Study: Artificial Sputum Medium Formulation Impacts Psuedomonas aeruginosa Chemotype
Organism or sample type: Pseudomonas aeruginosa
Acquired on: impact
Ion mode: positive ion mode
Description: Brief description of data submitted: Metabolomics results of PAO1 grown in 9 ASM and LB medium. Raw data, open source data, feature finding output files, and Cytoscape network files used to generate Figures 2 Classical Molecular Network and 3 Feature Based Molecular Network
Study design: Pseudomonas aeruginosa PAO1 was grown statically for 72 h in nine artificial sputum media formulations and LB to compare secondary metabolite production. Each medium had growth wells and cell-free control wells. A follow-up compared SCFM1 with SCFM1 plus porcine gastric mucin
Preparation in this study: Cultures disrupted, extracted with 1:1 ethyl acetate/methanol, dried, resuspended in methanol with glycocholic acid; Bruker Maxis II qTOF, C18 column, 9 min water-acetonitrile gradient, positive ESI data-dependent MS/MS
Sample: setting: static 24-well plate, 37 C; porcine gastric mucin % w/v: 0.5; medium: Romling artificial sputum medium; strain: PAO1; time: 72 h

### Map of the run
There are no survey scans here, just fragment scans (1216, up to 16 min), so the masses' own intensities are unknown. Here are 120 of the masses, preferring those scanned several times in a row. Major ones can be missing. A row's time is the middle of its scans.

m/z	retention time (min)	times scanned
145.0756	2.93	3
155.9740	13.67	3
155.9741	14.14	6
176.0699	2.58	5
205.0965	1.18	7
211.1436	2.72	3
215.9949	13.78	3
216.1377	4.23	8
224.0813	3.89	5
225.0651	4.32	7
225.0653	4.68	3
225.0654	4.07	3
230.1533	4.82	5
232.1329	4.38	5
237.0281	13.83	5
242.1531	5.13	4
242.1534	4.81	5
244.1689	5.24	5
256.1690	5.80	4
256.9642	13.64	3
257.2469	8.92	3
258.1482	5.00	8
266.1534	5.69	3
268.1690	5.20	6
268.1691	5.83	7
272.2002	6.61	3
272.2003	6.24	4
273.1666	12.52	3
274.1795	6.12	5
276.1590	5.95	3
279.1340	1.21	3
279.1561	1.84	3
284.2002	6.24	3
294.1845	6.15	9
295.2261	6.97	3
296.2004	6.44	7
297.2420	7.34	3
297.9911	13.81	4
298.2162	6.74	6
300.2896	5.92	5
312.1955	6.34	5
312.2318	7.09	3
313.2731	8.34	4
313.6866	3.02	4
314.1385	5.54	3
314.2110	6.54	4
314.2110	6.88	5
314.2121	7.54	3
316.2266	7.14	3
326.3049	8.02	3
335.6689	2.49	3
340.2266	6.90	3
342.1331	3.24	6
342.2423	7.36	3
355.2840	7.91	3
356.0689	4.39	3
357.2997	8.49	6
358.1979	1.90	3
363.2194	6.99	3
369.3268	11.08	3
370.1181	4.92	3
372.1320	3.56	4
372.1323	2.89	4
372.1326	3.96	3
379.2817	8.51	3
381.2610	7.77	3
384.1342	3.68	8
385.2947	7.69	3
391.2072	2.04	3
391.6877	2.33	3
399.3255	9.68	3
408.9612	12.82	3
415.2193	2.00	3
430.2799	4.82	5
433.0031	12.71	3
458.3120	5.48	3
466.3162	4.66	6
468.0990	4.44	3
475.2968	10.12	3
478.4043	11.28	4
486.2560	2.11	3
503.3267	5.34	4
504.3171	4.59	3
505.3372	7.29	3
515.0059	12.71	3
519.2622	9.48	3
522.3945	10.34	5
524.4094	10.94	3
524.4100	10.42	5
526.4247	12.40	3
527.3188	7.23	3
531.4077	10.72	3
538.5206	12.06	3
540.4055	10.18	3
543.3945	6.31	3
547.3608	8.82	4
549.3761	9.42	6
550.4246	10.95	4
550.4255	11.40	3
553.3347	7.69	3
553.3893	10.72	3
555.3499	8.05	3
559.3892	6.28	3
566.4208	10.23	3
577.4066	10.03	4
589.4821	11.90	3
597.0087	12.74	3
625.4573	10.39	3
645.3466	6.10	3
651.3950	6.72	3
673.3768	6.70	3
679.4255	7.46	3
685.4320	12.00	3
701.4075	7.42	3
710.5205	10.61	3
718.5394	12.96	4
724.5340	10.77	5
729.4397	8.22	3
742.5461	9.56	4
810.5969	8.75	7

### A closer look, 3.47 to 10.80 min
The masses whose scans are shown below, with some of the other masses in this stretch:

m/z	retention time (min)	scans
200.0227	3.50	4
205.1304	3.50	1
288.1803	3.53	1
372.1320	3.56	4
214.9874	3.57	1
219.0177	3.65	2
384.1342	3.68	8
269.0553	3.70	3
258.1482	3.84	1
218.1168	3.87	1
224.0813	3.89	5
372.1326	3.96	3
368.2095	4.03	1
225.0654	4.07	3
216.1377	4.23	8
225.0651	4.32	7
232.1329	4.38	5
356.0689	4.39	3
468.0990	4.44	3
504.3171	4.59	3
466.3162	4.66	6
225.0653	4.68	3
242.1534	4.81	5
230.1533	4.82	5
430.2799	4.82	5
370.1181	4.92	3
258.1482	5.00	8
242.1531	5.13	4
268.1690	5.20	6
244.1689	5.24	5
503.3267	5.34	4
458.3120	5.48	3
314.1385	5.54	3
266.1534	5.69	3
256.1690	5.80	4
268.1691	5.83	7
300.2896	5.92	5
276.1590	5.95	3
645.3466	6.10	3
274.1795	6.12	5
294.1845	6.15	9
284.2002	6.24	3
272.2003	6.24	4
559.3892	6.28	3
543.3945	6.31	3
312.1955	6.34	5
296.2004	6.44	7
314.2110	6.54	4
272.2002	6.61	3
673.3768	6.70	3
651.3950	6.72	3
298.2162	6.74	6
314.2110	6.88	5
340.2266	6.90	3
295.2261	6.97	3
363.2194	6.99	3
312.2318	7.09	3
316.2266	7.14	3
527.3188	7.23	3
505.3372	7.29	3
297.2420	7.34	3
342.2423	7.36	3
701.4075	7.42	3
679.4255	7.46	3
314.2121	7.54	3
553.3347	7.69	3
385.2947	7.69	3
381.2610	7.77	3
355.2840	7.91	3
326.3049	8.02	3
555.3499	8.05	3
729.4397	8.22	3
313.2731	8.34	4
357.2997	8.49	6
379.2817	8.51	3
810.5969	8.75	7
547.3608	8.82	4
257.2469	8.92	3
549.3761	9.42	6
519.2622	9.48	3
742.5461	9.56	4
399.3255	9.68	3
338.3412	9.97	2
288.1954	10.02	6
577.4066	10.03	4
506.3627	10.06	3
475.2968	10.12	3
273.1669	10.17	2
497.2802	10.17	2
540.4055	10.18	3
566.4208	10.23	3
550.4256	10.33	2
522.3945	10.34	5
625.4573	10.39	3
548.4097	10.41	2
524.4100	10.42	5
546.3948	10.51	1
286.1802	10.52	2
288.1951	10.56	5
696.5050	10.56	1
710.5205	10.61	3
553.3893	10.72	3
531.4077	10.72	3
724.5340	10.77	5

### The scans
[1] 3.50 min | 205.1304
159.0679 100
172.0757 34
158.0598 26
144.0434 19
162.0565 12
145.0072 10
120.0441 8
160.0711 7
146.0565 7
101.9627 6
Ion formula C10H18N2NaO+; adduct and structure open. Another ion of the same compound would help confirm this. Some main peaks are unassigned, so the spectrum may be mixed.

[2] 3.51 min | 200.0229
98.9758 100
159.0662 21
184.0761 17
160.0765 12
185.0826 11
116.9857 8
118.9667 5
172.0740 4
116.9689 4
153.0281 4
Reads as calcium adduct ion (CaC6H10NO4+). Estimated probability 0.62.

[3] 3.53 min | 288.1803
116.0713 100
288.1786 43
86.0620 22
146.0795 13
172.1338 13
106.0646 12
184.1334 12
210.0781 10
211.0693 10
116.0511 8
Tentative composition C14H26NO5+. Estimated probability 0.58.
Peak formulas, by exact mass: 288.1786: precursor | 184.1334: C10H18NO2+ | 172.1338: C9H18NO2+ | 116.0713: C5H10NO2+ | 106.0646: C7H8N+
Possible structures for C14H25NO5 [M+H]+ (probability): 15% 5-methoxy-2-(octanoylamino)-5-oxopentanoic acid, CCCCCCCC(=O)NC(CCC(=O)OC)C(=O)O | 85% something else

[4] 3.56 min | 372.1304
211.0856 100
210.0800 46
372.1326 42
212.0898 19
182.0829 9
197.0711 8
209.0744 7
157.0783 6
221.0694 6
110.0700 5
[M+H]+ of C20H16F3N3O; best candidate, uncertain: O=C(Nc1cccc(C(F)(F)F)c1)c1ccccc1NCc1ccncc1. This scan alone may not settle the call. Estimated probability 0.61.
Peak formulas, by exact mass: 372.1326: precursor | 211.0856: C13H11N2O+ | 197.0711: C12H9N2O+
Possible structures for C20H16F3N3O [M+H]+ (probability): 61% O=C(Nc1cccc(C(F)(F)F)c1)c1ccccc1NCc1ccncc1 | 39% something else

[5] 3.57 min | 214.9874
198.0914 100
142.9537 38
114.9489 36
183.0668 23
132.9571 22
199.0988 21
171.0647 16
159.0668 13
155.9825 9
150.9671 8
Reads as inorganic or metal-containing ion. This scan alone may not settle the call. Estimated probability 0.78.

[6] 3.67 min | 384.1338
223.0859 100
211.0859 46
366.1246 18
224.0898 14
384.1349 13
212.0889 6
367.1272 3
Tentative composition C23H18N3O3+. This scan alone may not settle the call. Estimated probability 0.67.
Peak formulas, by exact mass: 384.1349: precursor | 366.1246: C23H16N3O2+ | 223.0859: C14H11N2O+ | 211.0859: C13H11N2O+

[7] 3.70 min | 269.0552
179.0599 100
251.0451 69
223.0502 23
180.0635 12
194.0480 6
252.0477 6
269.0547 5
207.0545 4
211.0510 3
[M+H]+ of C14H8N2O4, probably Phenazine-1,6-dicarboxylic acid, O=C(O)c1cccc2nc3c(C(=O)O)cccc3nc12. Estimated probability 0.79.
Peak formulas, by exact mass: 269.0547: precursor | 223.0502: C13H7N2O2+ | 179.0599: C12H7N2+
Possible structures for C14H8N2O4 [M+H]+ (probability): 79% Phenazine-1,6-dicarboxylic acid, O=C(O)c1cccc2nc3c(C(=O)O)cccc3nc12 | 21% something else

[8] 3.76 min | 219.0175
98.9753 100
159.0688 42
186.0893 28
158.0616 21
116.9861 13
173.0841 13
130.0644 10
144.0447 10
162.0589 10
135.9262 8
Reads as inorganic or metal-containing ion. This scan alone may not settle the call. Estimated probability 0.78.

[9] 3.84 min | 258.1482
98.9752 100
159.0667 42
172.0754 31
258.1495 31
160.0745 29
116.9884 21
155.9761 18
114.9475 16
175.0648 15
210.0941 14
C16H20NO2+; most likely C16H19NO2 as [M+H]+. No structure assigned. Some main peaks are unassigned, so the spectrum may be mixed.

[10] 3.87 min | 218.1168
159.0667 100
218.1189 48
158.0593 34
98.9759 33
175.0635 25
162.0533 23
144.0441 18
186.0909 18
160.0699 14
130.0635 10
Ion formula C13H16NO2+; adduct and structure open. This scan alone may not settle the call.

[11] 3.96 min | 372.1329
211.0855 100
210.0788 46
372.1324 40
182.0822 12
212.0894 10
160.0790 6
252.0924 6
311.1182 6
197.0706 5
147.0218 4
[M+H]+ of C20H16F3N3O; best candidate, uncertain: O=C(Nc1cccc(C(F)(F)F)c1)c1ccccc1NCc1ccncc1. This scan alone may not settle the call. Estimated probability 0.62.
Peak formulas, by exact mass: 372.1324: precursor | 252.0924: C15H11FN3+ | 211.0855: C13H11N2O+ | 210.0788: C13H10N2O+• | 197.0706: C12H9N2O+
Possible structures for C20H16F3N3O [M+H]+ (probability): 62% O=C(Nc1cccc(C(F)(F)F)c1)c1ccccc1NCc1ccncc1 | 38% something else

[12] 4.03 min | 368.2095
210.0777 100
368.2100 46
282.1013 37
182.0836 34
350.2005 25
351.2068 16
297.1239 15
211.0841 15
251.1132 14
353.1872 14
Mass differences fit H2O to 350.2005.

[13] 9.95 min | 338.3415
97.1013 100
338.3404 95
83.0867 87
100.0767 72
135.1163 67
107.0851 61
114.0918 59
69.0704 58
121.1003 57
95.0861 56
C22H44NO+; most likely C22H43NO as [M+H]+. No structure assigned. Estimated probability 0.95.
Peak formulas, by exact mass: 338.3404: precursor | 135.1163: C10H15+ | 121.1003: C9H13+ | 114.0918: C6H12NO+ | 107.0851: C8H11+ | 97.1013: C7H13+ | 95.0861: C7H11+ | 69.0704: C5H9+

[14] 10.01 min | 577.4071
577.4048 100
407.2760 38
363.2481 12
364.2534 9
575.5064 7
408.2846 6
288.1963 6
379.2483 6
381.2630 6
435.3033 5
Unassigned.

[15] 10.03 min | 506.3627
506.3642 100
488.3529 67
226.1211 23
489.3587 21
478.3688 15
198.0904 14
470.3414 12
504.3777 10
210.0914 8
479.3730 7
Mass differences fit H2O to 488.3529, CO to 478.3688, 2 H2O to 470.3414.

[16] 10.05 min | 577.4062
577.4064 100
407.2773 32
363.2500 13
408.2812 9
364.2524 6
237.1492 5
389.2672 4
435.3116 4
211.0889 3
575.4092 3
Unknown.

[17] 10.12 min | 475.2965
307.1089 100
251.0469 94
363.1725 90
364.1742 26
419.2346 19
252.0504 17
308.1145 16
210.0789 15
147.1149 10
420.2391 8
[M+H]+ of C28H43O4P; best candidate, uncertain: bis(2,4-ditert-butylphenyl) hydrogen phosphate, CC(C)(C)c1ccc(OP(=O)(O)Oc2ccc(C(C)(C)C)cc2C(C)(C)C)c(C(C)(C)C)c1. Estimated probability 0.52. Class: Organic phosphoric acids and derivatives. This scan alone may not settle the call.
Peak formulas, by exact mass: 419.2346: C24H36O4P+ | 363.1725: C20H28O4P+ | 307.1089: C16H20O4P+ | 251.0469: C12H12O4P+
Possible structures for C28H43O4P [M+H]+ (probability): 52% bis(2,4-ditert-butylphenyl) hydrogen phosphate, CC(C)(C)c1ccc(OP(=O)(O)Oc2ccc(C(C)(C)C)cc2C(C)(C)C)c(C(C)(C)C)c1 | 48% something else

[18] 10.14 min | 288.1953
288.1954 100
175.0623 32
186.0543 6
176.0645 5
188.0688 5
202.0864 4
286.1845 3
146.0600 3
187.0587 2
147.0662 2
Ion formula C18H26NO2+; adduct and structure open. This scan alone may not settle the call. Estimated probability 0.97.
Peak formulas, by exact mass: 288.1954: precursor | 202.0864: C12H12NO2+ | 175.0623: C10H9NO2+• | 146.0600: C9H8NO+

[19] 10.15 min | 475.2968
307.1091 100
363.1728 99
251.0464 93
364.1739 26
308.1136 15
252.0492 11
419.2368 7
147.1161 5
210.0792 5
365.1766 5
C28H44O4P+; most likely C28H43O4P as [M+H]+. No structure assigned. Estimated probability 0.89.
Peak formulas, by exact mass: 363.1728: C20H28O4P+ | 307.1091: C16H20O4P+ | 251.0464: C12H12O4P+ | 147.1161: C11H15+

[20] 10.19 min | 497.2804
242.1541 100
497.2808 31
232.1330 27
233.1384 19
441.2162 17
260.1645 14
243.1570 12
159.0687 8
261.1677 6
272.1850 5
Elutes with scan 17, and together they fit one molecule, C28H43O4P, as [M+H]+ there and [M+Na]+ here. From this scan alone: [M+H]+ of C24H40N4O5S; best candidate, uncertain: Cc1c(C)c(S(=O)(=O)NC(N)=NCCCC(N)C(=O)OC(C)(C)C)c(C)c2c1OC(C)(C)CC2. This scan alone may not settle the call. Estimated probability 0.55.
Peak formulas, by exact mass: 497.2808: precursor | 441.2162: C20H33N4O5S+ | 272.1850: C14H26NO4+ | 260.1645: C16H22NO2+ | 242.1541: C16H20NO+ | 232.1330: C14H18NO2+
Possible structures for C24H40N4O5S [M+H]+ (probability): 55% Cc1c(C)c(S(=O)(=O)NC(N)=NCCCC(N)C(=O)OC(C)(C)C)c(C)c2c1OC(C)(C)CC2 | 45% something else

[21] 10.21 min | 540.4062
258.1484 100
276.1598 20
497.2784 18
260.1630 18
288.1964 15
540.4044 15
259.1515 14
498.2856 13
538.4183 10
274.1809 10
Formula candidates: C31H58NO4S+ 0.20.

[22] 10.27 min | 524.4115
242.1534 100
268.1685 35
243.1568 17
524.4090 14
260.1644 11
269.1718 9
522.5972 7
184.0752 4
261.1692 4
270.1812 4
C34H54NO3+; most likely C34H53NO3 as [M+H]+. No structure assigned. This scan alone may not settle the call. Estimated probability 0.78.
Peak formulas, by exact mass: 524.4090: precursor | 268.1685: C18H22NO+ | 260.1644: C16H22NO2+ | 242.1534: C16H20NO+ | 184.0752: C12H10NO+

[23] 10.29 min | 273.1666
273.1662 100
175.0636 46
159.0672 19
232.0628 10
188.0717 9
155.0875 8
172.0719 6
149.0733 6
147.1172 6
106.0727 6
By mass alone: 147.1172 C11H15+.

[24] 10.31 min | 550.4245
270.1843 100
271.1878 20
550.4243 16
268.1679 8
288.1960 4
Tentative composition C36H56NO3+. Estimated probability 0.53.
Peak formulas, by exact mass: 550.4243: precursor | 288.1960: C18H26NO2+ | 270.1843: C18H24NO+ | 268.1679: C18H22NO+
Possible structures for C36H55NO3 [M+H]+ (probability): 11% CCCCCC=CCC=CCCCCCCCC(=O)OCCCCCCCCCc1cc(=O)c2ccccc2[nH]1 (in silico) | 89% something else

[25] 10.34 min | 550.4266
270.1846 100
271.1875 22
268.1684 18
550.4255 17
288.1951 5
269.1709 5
Tentative composition C36H56NO3+. Estimated probability 0.53.
Peak formulas, by exact mass: 550.4255: precursor | 288.1951: C18H26NO2+ | 270.1846: C18H24NO+ | 268.1684: C18H22NO+
Possible structures for C36H55NO3 [M+H]+ (probability): 11% CCCCCC=CCC=CCCCCCCCC(=O)OCCCCCCCCCc1cc(=O)c2ccccc2[nH]1 (in silico) | 89% something else

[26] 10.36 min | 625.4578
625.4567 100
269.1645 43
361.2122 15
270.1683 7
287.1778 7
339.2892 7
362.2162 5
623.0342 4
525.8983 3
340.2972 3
Formula candidates: C38H61N2O5+ 0.09.

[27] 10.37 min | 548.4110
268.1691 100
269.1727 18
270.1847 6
Tentative composition C36H54NO3+. Estimated probability 0.50.
Peak formulas, by exact mass: 270.1847: C18H24NO+ | 268.1691: C18H22NO+

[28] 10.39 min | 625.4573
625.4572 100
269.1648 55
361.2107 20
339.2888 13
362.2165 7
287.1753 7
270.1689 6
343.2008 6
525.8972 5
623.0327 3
Formula candidates: C38H61N2O5+ 0.61. If right, neutral C38H60N2O5, [M+H]+. Under C38H61N2O5+: assigned ions: 361.2107 C20H29N2O4+, 343.2008 C20H27N2O3+, 339.2888 C21H39O3+, 287.1753 C17H23N2O2+, 269.1648 C17H21N2O+.

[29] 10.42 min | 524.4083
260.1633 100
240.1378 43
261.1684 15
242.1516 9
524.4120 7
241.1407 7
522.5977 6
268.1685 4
C34H54NO3+; most likely C34H53NO3 as [M+H]+. No structure assigned. This scan alone may not settle the call. Estimated probability 0.81.
Peak formulas, by exact mass: 524.4120: precursor | 260.1633: C16H22NO2+ | 240.1378: C16H18NO+

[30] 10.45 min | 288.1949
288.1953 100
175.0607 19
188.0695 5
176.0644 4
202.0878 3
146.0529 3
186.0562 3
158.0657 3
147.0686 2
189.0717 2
Ion formula C18H26NO2+; adduct and structure open. This scan alone may not settle the call.

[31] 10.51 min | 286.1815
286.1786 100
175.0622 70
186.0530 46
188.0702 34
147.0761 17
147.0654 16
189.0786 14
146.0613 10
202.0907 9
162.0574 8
Reads as calcium adduct ion (CaC15H29NNa+). Estimated probability 0.79.

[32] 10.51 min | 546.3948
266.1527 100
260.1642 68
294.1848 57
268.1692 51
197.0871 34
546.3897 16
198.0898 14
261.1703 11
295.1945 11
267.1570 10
No annotation.

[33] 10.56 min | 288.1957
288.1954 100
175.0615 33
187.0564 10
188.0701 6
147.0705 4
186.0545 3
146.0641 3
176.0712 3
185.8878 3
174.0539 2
Ion formula C18H26NO2+; adduct and structure open. This scan alone may not settle the call.

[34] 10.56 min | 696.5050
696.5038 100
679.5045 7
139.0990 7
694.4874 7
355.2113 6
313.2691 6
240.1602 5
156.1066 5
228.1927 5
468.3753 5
Tentative composition C39H70NO9+. This scan alone may not settle the call.

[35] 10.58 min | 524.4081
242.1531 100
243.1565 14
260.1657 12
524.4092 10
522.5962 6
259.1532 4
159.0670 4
C34H54NO3+; most likely C34H53NO3 as [M+H]+. No structure assigned. This scan alone may not settle the call. Estimated probability 0.74.
Peak formulas, by exact mass: 524.4092: precursor | 260.1657: C16H22NO2+ | 242.1531: C16H20NO+
Possible structures for C34H53NO3 [M+H]+ (probability): 15% CCCCCCCCC=CCCCCCCCC(=O)OCCCCCCCc1cc(=O)c2ccccc2[nH]1 (in silico) | 85% something else

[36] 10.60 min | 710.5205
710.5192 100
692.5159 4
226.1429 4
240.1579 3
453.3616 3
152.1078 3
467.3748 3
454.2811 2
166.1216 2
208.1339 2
No confident match or formula.

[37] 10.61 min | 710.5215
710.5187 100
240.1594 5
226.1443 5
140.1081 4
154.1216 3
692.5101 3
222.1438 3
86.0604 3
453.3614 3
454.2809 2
Mass differences fit H2O to 692.5101. By mass alone: 86.0604 C4H8NO+.

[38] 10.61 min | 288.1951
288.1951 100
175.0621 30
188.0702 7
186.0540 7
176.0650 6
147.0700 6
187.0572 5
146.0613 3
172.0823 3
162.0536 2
Ion formula C18H26NO2+; adduct and structure open. Estimated probability 0.98. Class: Quinolines and derivatives. This scan alone may not settle the call.
Peak formulas, by exact mass: 288.1951: precursor | 188.0702: C11H10NO2+ | 175.0621: C10H9NO2+•

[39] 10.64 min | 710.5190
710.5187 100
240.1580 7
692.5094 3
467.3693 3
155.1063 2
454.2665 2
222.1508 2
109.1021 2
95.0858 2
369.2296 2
Mass differences fit H2O to 692.5094. By mass alone: 95.0858 C7H11+.

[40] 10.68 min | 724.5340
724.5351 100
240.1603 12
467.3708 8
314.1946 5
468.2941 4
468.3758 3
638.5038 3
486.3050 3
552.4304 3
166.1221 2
Unassigned.

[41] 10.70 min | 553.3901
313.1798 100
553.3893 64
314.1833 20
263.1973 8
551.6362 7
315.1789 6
C30H58NaO5S+; most likely C30H58O5S as [M+Na]+. No structure assigned. Estimated probability 0.71.
Peak formulas, by exact mass: 553.3893: precursor | 313.1798: C15H30NaO3S+ | 263.1973: C15H28NaO2+
Possible structures for C30H58O5S [M+Na]+ (probability): 37% Didodecyl 3,3'-sulphinylbispropionate, CCCCCCCCCCCCOC(=O)CC[S+]([O-])CCC(=O)OCCCCCCCCCCCC | 63% something else

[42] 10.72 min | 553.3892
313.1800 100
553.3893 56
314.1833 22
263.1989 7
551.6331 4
C30H58NaO5S+; most likely C30H58O5S as [M+Na]+. No structure assigned. Estimated probability 0.71.
Peak formulas, by exact mass: 553.3893: precursor | 313.1800: C15H30NaO3S+
Possible structures for C30H58O5S [M+Na]+ (probability): 37% Didodecyl 3,3'-sulphinylbispropionate, CCCCCCCCCCCCOC(=O)CC[S+]([O-])CCC(=O)OCCCCCCCCCCCC | 63% something else

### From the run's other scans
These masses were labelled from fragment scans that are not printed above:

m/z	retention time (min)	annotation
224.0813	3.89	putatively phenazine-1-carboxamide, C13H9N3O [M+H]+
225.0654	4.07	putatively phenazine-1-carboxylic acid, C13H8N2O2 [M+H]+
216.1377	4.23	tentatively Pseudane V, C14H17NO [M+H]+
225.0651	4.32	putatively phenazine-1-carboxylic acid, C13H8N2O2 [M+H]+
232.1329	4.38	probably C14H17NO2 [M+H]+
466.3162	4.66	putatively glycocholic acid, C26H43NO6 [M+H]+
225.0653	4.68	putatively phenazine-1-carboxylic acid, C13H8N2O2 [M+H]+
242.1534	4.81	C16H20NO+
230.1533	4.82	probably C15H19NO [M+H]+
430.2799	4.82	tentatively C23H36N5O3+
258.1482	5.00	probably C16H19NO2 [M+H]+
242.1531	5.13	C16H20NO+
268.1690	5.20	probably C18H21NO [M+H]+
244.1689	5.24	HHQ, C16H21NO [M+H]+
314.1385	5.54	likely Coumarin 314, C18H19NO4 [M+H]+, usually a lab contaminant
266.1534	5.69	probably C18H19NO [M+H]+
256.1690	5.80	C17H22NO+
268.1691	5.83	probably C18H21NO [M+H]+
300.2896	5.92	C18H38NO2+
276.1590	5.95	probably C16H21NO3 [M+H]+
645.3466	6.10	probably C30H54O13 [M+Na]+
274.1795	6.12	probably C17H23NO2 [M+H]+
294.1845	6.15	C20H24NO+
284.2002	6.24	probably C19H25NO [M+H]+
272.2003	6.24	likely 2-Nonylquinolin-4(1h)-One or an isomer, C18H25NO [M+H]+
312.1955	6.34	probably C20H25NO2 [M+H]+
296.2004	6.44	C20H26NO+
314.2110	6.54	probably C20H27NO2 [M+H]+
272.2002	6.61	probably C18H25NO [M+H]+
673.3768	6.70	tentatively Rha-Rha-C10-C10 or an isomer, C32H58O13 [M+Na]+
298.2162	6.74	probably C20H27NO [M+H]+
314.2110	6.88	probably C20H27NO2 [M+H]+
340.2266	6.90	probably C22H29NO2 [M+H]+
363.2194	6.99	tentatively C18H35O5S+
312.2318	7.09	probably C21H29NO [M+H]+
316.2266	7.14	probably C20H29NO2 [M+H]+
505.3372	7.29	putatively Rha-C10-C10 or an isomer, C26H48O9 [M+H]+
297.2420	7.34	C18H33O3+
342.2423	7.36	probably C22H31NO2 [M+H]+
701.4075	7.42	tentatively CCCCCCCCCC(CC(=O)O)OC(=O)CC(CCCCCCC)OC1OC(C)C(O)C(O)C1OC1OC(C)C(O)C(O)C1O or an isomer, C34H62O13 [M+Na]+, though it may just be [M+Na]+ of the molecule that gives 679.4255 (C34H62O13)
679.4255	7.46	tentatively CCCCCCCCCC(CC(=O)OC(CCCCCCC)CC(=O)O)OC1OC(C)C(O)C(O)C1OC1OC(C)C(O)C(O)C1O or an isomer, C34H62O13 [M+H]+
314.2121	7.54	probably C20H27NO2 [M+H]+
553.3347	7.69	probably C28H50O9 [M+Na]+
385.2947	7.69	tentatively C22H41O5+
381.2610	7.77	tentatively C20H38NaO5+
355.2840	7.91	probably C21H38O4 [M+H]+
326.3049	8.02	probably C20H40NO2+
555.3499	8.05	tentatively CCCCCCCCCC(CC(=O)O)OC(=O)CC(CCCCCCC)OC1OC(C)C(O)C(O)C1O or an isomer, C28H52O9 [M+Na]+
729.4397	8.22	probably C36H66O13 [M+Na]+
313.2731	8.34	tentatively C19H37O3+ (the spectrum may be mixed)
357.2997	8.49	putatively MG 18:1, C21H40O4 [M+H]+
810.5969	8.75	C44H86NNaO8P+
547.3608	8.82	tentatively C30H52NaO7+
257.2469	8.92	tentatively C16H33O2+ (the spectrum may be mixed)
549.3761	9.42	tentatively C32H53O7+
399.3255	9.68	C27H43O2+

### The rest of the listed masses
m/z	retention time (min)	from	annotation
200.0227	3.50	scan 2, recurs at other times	probably a calcium adduct ion (perhaps background, or a peak's tail)
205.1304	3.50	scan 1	probably C10H18N2NaO+ (the spectrum may be mixed)
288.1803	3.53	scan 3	tentatively C14H26NO5+
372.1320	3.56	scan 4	tentatively O=C(Nc1cccc(C(F)(F)F)c1)c1ccccc1NCc1ccncc1, C20H16F3N3O [M+H]+
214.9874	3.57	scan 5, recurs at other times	probably an inorganic or metal-containing ion (perhaps background, or a peak's tail)
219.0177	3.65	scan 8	probably an inorganic or metal-containing ion
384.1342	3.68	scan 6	tentatively C23H18N3O3+
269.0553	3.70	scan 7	likely Phenazine-1,6-dicarboxylic acid, C14H8N2O4 [M+H]+
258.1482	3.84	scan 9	probably C16H19NO2 [M+H]+ (the spectrum may be mixed)
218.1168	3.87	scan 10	probably C13H16NO2+
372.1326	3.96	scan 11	tentatively O=C(Nc1cccc(C(F)(F)F)c1)c1ccccc1NCc1ccncc1, C20H16F3N3O [M+H]+
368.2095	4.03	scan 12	unknown
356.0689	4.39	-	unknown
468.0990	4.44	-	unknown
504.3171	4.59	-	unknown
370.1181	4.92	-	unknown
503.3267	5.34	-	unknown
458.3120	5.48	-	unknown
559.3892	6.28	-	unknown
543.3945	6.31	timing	probably [2M+H]+ of the molecule that gives 272.2003 (likely 2-Nonylquinolin-4(1h)-One or an isomer)
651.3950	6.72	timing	probably [M+H]+ of the molecule that gives 673.3768 (tentatively Rha-Rha-C10-C10 or an isomer)
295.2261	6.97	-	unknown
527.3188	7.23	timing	probably [M+Na]+ of the molecule that gives 505.3372 (putatively Rha-C10-C10 or an isomer)
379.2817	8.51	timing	probably [M+Na]+ of the molecule that gives 357.2997 (putatively MG 18:1)
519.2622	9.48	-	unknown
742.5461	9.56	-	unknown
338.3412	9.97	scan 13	probably C22H43NO [M+H]+
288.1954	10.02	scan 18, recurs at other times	probably C18H26NO2+ (perhaps background, or a peak's tail)
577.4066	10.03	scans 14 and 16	unknown
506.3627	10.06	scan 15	unknown
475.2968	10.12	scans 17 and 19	tentatively bis(2,4-ditert-butylphenyl) hydrogen phosphate, C28H43O4P [M+H]+, usually a lab contaminant
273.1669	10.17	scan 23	unknown
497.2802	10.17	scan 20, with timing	tentatively Cc1c(C)c(S(=O)(=O)NC(N)=NCCCC(N)C(=O)OC(C)(C)C)c(C)c2c1OC(C)(C)CC2, C24H40N4O5S [M+H]+, though it may just be [M+Na]+ of the molecule that gives 475.2968 (C28H43O4P), usually a lab contaminant
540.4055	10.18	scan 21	unknown
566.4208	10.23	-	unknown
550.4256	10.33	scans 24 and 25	tentatively C36H56NO3+
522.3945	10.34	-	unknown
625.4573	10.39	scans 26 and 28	unknown
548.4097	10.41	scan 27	tentatively C36H54NO3+
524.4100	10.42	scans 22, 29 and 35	probably C34H53NO3 [M+H]+
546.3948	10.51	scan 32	unknown
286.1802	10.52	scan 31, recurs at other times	probably a calcium adduct ion (perhaps background, or a peak's tail)
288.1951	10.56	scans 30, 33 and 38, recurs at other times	probably C18H26NO2+ (perhaps background, or a peak's tail)
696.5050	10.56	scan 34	tentatively C39H70NO9+
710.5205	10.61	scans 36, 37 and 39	unknown
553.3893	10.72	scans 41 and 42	probably C30H58O5S [M+Na]+
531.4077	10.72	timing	probably [M+H]+ of the molecule that gives 553.3893 (C30H58O5S)
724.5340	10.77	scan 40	unknown

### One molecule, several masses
- At 6.24 min, 2 masses probably come from one molecule, likely 2-Nonylquinolin-4(1h)-One or an isomer (C18H25NO): 272.2003 [M+H]+ and 543.3945 [2M+H]+.
- At 6.70 min, 2 masses probably come from one molecule, tentatively Rha-Rha-C10-C10 or an isomer (C32H58O13): 673.3768 [M+Na]+ and 651.3950 [M+H]+.
- At 7.29 min, 2 masses probably come from one molecule, putatively Rha-C10-C10 or an isomer (C26H48O9): 505.3372 [M+H]+ and 527.3188 [M+Na]+.
- At 8.49 min, 2 masses probably come from one molecule, putatively MG 18:1 (C21H40O4): 357.2997 [M+H]+ and 379.2817 [M+Na]+.
- At 10.72 min, 2 masses probably come from one molecule, C30H58O5S: 553.3893 [M+Na]+ and 531.4077 [M+H]+.